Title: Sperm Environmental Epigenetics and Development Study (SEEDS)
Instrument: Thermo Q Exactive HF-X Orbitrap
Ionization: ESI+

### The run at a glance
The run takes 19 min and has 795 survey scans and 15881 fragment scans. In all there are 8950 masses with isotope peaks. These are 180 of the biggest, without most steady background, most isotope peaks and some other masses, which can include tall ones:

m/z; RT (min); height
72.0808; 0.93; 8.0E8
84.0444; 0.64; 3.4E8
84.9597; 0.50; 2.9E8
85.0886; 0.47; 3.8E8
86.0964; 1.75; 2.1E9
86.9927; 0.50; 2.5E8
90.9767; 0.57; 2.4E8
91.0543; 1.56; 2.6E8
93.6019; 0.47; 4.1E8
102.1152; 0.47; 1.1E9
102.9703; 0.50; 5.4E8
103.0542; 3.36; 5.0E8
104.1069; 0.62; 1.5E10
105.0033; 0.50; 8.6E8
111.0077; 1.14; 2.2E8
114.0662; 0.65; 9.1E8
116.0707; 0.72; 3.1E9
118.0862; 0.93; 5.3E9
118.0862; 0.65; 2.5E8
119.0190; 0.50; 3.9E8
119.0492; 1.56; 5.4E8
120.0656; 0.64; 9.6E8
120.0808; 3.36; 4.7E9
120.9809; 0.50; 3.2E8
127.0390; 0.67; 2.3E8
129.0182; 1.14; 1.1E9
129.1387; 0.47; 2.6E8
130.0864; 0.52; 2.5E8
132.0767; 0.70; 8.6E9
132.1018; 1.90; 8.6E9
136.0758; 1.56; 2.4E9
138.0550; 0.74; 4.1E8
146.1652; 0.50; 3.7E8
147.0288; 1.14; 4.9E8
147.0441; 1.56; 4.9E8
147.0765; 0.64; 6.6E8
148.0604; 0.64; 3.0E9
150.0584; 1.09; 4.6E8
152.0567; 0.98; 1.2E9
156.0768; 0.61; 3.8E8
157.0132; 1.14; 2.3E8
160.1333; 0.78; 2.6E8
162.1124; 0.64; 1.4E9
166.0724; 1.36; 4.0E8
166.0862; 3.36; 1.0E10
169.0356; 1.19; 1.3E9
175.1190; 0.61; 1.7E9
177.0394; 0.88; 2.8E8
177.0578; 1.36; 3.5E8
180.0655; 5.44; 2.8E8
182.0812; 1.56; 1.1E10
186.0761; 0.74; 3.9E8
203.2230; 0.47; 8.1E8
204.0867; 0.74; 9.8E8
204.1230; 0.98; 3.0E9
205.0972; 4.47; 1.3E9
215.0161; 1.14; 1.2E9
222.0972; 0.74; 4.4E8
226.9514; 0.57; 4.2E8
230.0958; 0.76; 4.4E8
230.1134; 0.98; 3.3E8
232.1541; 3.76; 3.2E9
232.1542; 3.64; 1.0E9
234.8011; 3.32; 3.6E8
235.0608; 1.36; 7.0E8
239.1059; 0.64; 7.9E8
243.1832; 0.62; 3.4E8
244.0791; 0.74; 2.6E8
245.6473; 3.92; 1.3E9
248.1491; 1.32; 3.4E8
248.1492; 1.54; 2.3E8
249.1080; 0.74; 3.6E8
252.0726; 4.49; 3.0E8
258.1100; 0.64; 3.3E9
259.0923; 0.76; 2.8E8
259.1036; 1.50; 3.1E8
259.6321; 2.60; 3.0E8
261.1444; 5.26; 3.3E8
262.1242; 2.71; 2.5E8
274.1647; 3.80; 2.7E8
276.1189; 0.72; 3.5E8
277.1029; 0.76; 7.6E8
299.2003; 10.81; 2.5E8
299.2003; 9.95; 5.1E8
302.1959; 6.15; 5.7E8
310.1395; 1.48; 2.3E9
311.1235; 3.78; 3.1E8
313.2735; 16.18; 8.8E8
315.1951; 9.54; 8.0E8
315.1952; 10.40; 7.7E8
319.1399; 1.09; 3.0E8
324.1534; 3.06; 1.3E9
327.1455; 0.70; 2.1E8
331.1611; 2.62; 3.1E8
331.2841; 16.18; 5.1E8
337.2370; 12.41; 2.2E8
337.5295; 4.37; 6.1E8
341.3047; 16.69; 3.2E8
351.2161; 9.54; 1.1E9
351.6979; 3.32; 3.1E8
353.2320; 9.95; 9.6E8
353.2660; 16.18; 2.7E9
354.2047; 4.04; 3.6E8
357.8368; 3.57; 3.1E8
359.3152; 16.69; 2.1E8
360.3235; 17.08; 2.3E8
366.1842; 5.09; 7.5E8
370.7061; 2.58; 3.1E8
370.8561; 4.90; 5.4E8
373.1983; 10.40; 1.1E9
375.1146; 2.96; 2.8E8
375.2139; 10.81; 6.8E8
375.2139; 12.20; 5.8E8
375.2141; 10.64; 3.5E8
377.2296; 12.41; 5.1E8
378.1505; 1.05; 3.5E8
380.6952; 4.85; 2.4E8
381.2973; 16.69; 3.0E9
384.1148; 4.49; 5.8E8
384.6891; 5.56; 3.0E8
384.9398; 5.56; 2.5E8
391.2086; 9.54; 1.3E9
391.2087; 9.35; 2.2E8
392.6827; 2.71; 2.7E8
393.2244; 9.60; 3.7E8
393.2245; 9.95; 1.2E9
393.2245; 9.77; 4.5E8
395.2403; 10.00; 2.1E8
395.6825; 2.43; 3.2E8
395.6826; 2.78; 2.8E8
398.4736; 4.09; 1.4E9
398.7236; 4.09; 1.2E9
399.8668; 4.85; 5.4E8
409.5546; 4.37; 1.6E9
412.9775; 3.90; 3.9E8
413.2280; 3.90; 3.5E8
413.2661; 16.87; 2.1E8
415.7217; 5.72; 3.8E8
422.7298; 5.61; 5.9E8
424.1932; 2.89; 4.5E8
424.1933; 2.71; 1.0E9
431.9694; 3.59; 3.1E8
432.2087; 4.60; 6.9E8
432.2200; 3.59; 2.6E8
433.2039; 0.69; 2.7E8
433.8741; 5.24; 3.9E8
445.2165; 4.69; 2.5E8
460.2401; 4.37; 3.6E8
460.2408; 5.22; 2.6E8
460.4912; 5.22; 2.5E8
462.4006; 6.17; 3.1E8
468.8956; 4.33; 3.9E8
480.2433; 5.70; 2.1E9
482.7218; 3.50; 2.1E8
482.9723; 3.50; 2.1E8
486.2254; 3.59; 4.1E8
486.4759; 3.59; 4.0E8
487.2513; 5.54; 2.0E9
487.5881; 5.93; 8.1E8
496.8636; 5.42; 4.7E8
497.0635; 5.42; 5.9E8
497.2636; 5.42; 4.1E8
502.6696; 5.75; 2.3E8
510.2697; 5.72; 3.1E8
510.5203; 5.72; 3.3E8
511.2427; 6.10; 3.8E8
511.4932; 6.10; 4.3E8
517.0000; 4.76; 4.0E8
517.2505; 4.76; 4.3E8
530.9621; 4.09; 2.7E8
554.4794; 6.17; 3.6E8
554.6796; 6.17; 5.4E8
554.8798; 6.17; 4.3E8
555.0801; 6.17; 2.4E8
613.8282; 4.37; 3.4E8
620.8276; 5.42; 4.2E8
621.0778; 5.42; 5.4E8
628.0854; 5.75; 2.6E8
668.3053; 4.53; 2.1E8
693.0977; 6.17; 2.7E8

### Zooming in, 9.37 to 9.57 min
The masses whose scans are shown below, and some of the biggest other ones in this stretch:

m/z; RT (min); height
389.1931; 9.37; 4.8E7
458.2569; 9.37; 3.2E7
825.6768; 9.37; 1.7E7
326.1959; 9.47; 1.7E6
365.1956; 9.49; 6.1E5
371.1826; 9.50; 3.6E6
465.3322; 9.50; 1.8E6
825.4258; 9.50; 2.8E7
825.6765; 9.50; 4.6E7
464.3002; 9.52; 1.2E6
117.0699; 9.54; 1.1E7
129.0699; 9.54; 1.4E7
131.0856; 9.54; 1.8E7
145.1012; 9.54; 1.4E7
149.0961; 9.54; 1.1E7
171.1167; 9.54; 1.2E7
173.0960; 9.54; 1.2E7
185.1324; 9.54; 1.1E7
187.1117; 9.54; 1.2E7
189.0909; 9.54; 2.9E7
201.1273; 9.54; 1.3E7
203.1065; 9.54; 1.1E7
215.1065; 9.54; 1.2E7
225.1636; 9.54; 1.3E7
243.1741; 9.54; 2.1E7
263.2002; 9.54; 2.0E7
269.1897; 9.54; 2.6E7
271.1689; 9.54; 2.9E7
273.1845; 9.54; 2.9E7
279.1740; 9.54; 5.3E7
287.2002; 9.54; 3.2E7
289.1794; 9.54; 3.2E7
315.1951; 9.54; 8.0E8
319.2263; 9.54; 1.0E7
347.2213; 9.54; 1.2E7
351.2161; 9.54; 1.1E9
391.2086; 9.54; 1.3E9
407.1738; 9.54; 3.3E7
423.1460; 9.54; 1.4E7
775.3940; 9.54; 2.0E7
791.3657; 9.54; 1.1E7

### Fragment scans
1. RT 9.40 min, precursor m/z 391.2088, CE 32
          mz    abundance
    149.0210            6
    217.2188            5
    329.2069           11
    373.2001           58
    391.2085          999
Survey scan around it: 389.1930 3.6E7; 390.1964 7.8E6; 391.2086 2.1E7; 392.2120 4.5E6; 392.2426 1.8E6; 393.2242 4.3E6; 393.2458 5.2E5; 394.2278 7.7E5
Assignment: Ion formula C20H32NaO6+; adduct and structure open. Estimated probability 0.96.
Peak formulas, by exact mass: 149.0210 = C6H6NaO3+; 373.2001 = C20H30NaO5+; 391.2085 = precursor

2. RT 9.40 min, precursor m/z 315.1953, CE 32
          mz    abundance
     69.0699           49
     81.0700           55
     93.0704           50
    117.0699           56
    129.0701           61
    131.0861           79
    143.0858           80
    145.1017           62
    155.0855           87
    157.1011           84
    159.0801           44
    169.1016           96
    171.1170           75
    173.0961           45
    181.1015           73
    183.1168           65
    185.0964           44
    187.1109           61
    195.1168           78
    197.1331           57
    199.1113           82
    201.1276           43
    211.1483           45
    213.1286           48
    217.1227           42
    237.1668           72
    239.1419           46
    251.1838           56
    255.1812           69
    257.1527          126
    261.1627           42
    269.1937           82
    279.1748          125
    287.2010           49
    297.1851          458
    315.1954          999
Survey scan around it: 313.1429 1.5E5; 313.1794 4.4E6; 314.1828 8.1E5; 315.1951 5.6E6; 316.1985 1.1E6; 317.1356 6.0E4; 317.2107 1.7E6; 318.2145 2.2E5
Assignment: Ion formula C20H27O3+; adduct and structure open. Estimated probability 1.00.
Peak formulas, by exact mass: 69.0699 = C5H9+; 81.0700 = C6H9+; 93.0704 = C7H9+; 117.0699 = C9H9+; 129.0701 = C10H9+; 131.0861 = C10H11+; 143.0858 = C11H11+; 145.1017 = C11H13+; 155.0855 = C12H11+; 157.1011 = C12H13+; 159.0801 = C11H11O+; 169.1016 = C13H13+; 171.1170 = C13H15+; 173.0961 = C12H13O+; 181.1015 = C14H13+; 183.1168 = C14H15+; 185.0964 = C13H13O+; 187.1109 = C13H15O+; 195.1168 = C15H15+; 197.1331 = C15H17+; 199.1113 = C14H15O+; 201.1276 = C14H17O+; 211.1483 = C16H19+; 217.1227 = C14H17O2+; 279.1748 = C20H23O+; 287.2010 = C19H27O2+; 297.1851 = C20H25O2+; 315.1954 = precursor

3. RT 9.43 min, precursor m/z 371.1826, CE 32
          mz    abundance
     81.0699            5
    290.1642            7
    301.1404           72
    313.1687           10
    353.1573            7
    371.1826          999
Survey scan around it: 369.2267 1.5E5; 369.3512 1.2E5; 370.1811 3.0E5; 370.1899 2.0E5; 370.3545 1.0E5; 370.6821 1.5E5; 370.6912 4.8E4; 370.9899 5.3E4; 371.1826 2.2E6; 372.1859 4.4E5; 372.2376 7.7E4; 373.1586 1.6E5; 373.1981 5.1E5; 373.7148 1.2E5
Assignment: Ion formula C20H28NaO5+; adduct and structure open. Estimated probability 0.92.
Peak formulas, by exact mass: 81.0699 = C6H9+; 301.1404 = C16H22NaO4+; 371.1826 = precursor

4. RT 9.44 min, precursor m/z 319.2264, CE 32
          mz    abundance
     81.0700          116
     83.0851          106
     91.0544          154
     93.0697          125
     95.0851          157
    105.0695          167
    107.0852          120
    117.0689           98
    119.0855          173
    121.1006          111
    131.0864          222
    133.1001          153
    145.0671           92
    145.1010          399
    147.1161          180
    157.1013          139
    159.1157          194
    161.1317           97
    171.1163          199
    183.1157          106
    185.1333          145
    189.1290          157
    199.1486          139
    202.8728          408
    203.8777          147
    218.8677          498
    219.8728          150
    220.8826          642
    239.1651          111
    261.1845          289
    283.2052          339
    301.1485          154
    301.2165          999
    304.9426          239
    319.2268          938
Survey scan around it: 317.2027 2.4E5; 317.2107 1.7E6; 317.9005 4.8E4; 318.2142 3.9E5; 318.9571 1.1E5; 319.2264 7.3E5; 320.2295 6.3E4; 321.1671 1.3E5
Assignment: Ion formula C20H31O3+; adduct and structure open. Estimated probability 1.00.
Ranked candidates: PGB1, CCCCCC(O)C=CC1=C(CCCCCCC(=O)O)C(=O)CC1 as [M+H-H2O]+ 45%; alprostadil, CCCCCC(O)C=CC1C(O)CC(=O)C1CCCCCCC(=O)O as [M+H-2H2O]+ 12%; CCCCCC(O)C=CC1=C(CCCCCCC(=O)O)CCC1=O as [M+H-H2O]+ 10%; CCCCCC1C(=O)C=CC1C=CC(O)CCCCCCC(=O)O as [M+H-H2O]+ 4%; CCCCCC1=C(C=CC(O)CCCCCCC(=O)O)C(=O)CC1 as [M+H-H2O]+ 3%; none of these 26%
Peak formulas, by exact mass: 81.0700 = C6H9+; 83.0851 = C6H11+; 91.0544 = C7H7+; 93.0697 = C7H9+; 95.0851 = C7H11+; 105.0695 = C8H9+; 107.0852 = C8H11+; 119.0855 = C9H11+; 121.1006 = C9H13+; 131.0864 = C10H11+; 145.1010 = C11H13+; 147.1161 = C11H15+; 157.1013 = C12H13+; 161.1317 = C12H17+; 171.1163 = C13H15+; 185.1333 = C14H17+; 199.1486 = C15H19+; 239.1651 = C14H23O3+; 261.1845 = C17H25O2+; 283.2052 = C20H27O+; 301.2165 = C20H29O2+; 319.2268 = precursor

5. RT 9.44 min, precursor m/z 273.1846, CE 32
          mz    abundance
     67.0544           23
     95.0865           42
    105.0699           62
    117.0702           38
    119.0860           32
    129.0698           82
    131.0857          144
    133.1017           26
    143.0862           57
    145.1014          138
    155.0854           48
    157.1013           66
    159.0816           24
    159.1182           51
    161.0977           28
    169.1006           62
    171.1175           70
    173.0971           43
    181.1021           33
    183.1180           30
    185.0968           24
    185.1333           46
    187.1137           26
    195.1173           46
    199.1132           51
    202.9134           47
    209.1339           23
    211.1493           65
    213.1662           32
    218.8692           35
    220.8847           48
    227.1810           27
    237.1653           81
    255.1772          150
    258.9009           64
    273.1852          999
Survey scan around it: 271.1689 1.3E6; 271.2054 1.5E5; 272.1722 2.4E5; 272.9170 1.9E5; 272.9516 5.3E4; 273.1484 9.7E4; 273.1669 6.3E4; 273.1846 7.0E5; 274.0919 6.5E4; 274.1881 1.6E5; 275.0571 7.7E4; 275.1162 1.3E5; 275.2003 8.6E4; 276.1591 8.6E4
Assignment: Ion formula C18H25O2+; adduct and structure open. Estimated probability 1.00.
Peak formulas, by exact mass: 67.0544 = C5H7+; 95.0865 = C7H11+; 105.0699 = C8H9+; 117.0702 = C9H9+; 119.0860 = C9H11+; 129.0698 = C10H9+; 131.0857 = C10H11+; 133.1017 = C10H13+; 143.0862 = C11H11+; 145.1014 = C11H13+; 155.0854 = C12H11+; 157.1013 = C12H13+; 169.1006 = C13H13+; 171.1175 = C13H15+; 173.0971 = C12H13O+; 185.0968 = C13H13O+; 185.1333 = C14H17+; 195.1173 = C15H15+; 273.1852 = precursor

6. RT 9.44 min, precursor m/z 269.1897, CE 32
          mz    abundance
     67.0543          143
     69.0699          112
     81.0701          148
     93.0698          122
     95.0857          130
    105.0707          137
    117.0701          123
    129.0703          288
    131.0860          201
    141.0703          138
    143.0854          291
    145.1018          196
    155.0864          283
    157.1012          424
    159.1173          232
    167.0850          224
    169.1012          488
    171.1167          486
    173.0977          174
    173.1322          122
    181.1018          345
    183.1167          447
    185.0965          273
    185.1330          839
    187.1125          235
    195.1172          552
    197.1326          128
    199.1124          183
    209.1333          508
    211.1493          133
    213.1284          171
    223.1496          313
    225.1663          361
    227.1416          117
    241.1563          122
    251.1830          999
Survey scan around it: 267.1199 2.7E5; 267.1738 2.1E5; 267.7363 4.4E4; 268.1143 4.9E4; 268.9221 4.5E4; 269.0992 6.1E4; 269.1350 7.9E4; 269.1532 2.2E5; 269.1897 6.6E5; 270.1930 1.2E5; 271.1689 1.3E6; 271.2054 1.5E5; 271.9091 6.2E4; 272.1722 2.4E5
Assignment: Low-mass fragments fit 173.1322 C13H17+, 171.1167 C13H15+, 169.1012 C13H13+, 159.1173 C12H15+, 157.1012 C12H13+, 145.1018 C11H13+, 143.0854 C11H11+, 141.0703 C11H9+, 131.0860 C10H11+, 129.0703 C10H9+, 117.0701 C9H9+, 95.0857 C7H11+, 93.0698 C7H9+, 81.0701 C6H9+, 69.0699 C5H9+, 67.0543 C5H7+.

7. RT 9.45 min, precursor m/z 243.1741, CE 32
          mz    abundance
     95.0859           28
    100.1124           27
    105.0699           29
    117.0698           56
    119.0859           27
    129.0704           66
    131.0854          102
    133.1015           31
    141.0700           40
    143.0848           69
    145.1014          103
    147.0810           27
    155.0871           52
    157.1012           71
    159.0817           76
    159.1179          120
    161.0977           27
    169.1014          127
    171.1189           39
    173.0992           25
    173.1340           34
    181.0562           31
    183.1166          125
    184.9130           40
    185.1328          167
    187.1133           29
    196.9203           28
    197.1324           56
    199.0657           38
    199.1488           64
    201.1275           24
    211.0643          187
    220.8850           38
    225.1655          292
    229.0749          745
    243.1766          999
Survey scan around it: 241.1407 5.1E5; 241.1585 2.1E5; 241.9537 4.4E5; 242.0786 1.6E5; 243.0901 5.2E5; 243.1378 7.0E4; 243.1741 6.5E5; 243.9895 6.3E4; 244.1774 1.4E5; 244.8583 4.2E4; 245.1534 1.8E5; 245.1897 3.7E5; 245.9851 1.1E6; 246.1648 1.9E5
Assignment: Low-mass fragments fit 169.1014 C13H13+, 157.1012 C12H13+, 145.1014 C11H13+, 141.0700 C11H9+, 131.0854 C10H11+, 129.0704 C10H9+, 117.0698 C9H9+.

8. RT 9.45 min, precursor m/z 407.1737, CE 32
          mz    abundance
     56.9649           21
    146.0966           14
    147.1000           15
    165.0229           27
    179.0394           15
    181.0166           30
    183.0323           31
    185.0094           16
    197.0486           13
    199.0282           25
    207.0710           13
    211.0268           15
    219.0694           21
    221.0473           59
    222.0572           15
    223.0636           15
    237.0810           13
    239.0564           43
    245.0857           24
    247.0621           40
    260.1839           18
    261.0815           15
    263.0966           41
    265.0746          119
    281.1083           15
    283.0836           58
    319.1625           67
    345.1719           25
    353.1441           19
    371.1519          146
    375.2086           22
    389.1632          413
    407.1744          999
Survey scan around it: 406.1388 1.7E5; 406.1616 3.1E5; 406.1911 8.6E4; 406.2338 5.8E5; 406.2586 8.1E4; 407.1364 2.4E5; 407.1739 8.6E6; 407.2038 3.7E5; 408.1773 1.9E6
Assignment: Neutral losses: H2O to 389.1632, 2 H2O to 371.1519.

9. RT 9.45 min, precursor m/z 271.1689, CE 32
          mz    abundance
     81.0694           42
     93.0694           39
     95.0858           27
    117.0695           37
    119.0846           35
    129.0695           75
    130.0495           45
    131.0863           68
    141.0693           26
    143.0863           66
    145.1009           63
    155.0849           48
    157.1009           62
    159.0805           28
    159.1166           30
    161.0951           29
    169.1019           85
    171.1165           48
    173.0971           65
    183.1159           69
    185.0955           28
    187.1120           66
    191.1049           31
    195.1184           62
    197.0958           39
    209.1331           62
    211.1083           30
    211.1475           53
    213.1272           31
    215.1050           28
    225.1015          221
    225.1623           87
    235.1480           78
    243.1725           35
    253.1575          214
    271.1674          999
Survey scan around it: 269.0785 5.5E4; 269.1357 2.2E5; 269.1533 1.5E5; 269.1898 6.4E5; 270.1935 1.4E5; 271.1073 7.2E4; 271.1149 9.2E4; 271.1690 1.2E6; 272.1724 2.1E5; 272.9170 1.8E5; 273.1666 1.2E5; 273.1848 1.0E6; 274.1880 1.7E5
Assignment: Neutral losses: H2O to 253.1575, 2 H2O to 235.1480, C2H4O2 to 211.1475. Low-mass fragments fit 171.1165 C13H15+, 159.1166 C12H15+, 157.1009 C12H13+, 145.1009 C11H13+, 129.0695 C10H9+, 117.0695 C9H9+, 95.0858 C7H11+, 93.0694 C7H9+, 81.0694 C6H9+.

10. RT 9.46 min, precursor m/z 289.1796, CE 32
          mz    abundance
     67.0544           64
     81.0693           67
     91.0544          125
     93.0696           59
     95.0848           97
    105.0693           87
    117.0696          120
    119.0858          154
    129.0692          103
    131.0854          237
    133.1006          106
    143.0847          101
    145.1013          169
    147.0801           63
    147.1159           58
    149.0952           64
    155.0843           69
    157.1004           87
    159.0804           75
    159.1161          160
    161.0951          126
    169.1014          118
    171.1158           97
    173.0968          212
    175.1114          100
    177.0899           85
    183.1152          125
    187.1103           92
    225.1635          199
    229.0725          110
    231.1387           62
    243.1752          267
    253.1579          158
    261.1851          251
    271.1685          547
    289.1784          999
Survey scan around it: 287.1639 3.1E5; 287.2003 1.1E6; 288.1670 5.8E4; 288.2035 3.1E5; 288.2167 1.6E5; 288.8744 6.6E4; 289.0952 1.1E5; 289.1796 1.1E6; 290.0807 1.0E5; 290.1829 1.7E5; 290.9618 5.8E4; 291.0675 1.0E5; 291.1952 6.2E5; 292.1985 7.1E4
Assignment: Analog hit: a known compound | C=C1C(=O)OC2C1CCC(C)C(CCC(=O)O)C2(C)O | [M+H-2H2O]+ | delta +42.0470 | +C3H6. That gives C18H25O3+. The link is tentative.
Peak formulas, by exact mass: 67.0544 = C5H7+; 81.0693 = C6H9+; 91.0544 = C7H7+; 93.0696 = C7H9+; 105.0693 = C8H9+; 117.0696 = C9H9+; 119.0858 = C9H11+; 129.0692 = C10H9+; 131.0854 = C10H11+; 133.1006 = C10H13+; 143.0847 = C11H11+; 145.1013 = C11H13+; 147.0801 = C10H11O+; 157.1004 = C12H13+; 159.0804 = C11H11O+; 159.1161 = C12H15+; 169.1014 = C13H13+; 173.0968 = C12H13O+; 175.1114 = C12H15O+; 225.1635 = C17H21+; 231.1387 = C15H19O2+; 243.1752 = C17H23O+; 253.1579 = C18H21O+; 261.1851 = C17H25O2+; 271.1685 = C18H23O2+; 289.1784 = precursor

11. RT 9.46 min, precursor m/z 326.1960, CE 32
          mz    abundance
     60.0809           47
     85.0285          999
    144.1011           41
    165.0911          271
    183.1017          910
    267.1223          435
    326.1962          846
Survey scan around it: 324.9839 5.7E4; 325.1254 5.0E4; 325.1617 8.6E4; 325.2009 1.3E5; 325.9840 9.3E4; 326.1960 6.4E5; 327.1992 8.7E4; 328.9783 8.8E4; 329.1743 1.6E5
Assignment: acylcarnitine; CAR 10:3;O; C17H27NO5; [M+H]+.
Peak formulas, by exact mass: 60.0809 = C3H10N+; 85.0285 = C4H5O2+; 144.1011 = C7H14NO2+; 165.0911 = C10H13O2+; 183.1017 = C10H15O3+; 267.1223 = C14H19O5+; 326.1962 = precursor

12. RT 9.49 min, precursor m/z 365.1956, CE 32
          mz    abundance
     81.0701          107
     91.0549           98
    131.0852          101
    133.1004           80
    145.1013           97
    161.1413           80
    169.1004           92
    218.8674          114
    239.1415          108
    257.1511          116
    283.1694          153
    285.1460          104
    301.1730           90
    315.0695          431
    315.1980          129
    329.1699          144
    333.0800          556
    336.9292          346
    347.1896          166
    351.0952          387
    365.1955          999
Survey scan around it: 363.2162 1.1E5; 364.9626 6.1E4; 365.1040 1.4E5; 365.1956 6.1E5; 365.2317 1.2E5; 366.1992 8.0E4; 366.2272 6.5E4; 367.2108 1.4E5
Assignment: Tentative composition C20H29O6+.

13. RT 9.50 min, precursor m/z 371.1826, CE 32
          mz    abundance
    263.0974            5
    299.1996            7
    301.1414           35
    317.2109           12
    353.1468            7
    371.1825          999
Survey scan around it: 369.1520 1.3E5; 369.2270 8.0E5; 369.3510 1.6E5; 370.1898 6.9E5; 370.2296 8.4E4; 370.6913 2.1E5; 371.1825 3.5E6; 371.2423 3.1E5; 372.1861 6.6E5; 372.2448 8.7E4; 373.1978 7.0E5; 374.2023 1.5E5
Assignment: Tentative composition C20H28NaO5+. Estimated probability 0.54.
Peak formulas, by exact mass: 301.1414 = C16H22NaO4+; 371.1825 = precursor

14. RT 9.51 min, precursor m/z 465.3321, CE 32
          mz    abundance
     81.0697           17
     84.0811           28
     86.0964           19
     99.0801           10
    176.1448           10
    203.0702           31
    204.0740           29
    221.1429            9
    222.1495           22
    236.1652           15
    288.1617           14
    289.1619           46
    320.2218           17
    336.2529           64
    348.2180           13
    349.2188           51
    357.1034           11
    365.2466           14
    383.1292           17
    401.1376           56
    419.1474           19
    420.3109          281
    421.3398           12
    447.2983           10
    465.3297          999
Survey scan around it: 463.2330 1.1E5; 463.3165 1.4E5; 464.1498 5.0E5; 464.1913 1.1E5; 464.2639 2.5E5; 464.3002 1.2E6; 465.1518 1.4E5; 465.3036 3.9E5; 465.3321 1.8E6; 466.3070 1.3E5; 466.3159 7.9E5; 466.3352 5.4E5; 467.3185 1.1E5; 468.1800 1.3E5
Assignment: Neutral losses: CH3NO to 420.3109. Candidate ion formulas, none certain: C26H45N2O5+ 0.65. Assuming C26H45N2O5+: fragment formulas: 420.3109 C25H42NO4+, 365.2466 C25H33O2+, 348.2180 C20H30NO4+, 336.2529 C20H34NO3+, 320.2218 C19H30NO3+, 236.1652 C14H22NO2+, 222.1495 C13H20NO2+, 203.0702 C12H11O3+, 86.0964 C5H12N+, 84.0811 C5H10N+, 81.0697 C6H9+.

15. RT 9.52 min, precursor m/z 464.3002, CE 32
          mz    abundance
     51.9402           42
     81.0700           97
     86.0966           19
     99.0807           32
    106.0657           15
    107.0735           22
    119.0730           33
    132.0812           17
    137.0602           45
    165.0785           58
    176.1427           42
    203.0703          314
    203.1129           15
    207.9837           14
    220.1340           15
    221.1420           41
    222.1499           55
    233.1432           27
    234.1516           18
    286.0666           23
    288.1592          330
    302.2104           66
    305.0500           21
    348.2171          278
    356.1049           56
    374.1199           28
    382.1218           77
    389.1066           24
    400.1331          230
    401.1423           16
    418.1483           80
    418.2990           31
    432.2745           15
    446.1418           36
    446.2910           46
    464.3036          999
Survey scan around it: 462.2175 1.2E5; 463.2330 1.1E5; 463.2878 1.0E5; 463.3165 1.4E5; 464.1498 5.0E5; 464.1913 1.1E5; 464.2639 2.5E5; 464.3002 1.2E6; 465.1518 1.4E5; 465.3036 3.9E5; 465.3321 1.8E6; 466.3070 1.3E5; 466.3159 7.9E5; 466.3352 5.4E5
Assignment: Likely formula C26H41NO6 ([M+H]+, ion C26H42NO6+). This scan alone may not settle the call. Estimated probability 0.70.
Peak formulas, by exact mass: 81.0700 = C6H9+; 86.0966 = C5H12N+; 99.0807 = C6H11O+; 106.0657 = C7H8N+; 119.0730 = C8H9N+•; 132.0812 = C9H10N+; 137.0602 = C8H9O2+; 165.0785 = C9H11NO2+•; 176.1427 = C12H18N+; 203.0703 = C12H11O3+; 220.1340 = C13H18NO2+; 221.1420 = C13H19NO2+•; 222.1499 = C13H20NO2+; 288.1592 = C17H22NO3+; 348.2171 = C20H30NO4+; 432.2745 = C25H38NO5+; 446.2910 = C26H40NO5+; 464.3036 = precursor

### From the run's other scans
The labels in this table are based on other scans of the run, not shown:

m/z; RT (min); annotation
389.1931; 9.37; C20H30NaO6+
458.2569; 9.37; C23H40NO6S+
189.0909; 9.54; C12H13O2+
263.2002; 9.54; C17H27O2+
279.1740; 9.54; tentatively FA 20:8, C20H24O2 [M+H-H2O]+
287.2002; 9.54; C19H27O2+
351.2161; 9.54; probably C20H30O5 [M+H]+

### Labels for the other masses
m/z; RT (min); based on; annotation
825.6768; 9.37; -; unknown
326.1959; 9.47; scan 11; CAR 10:3;O, C17H27NO5 [M+H]+
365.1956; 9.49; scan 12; tentatively C20H29O6+
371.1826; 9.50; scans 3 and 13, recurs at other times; C20H28NaO5+ (perhaps background, or a peak's tail)
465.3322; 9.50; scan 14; unknown
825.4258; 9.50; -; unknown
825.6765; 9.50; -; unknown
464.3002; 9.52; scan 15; probably C26H41NO6 [M+H]+
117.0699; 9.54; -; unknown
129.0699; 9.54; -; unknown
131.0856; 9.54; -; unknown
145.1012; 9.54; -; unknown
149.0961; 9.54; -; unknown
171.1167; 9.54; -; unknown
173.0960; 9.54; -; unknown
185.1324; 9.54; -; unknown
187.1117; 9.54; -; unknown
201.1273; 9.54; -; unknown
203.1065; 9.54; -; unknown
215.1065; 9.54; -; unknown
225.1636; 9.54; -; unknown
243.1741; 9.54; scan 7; unknown
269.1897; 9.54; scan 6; unknown
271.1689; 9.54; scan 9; unknown
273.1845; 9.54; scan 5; C18H25O2+
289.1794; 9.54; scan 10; C18H25O3+
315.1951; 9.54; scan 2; C20H27O3+
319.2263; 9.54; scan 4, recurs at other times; C20H31O3+ (perhaps background, or a peak's tail)
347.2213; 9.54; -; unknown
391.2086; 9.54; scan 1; C20H32NaO6+
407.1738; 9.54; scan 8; unknown
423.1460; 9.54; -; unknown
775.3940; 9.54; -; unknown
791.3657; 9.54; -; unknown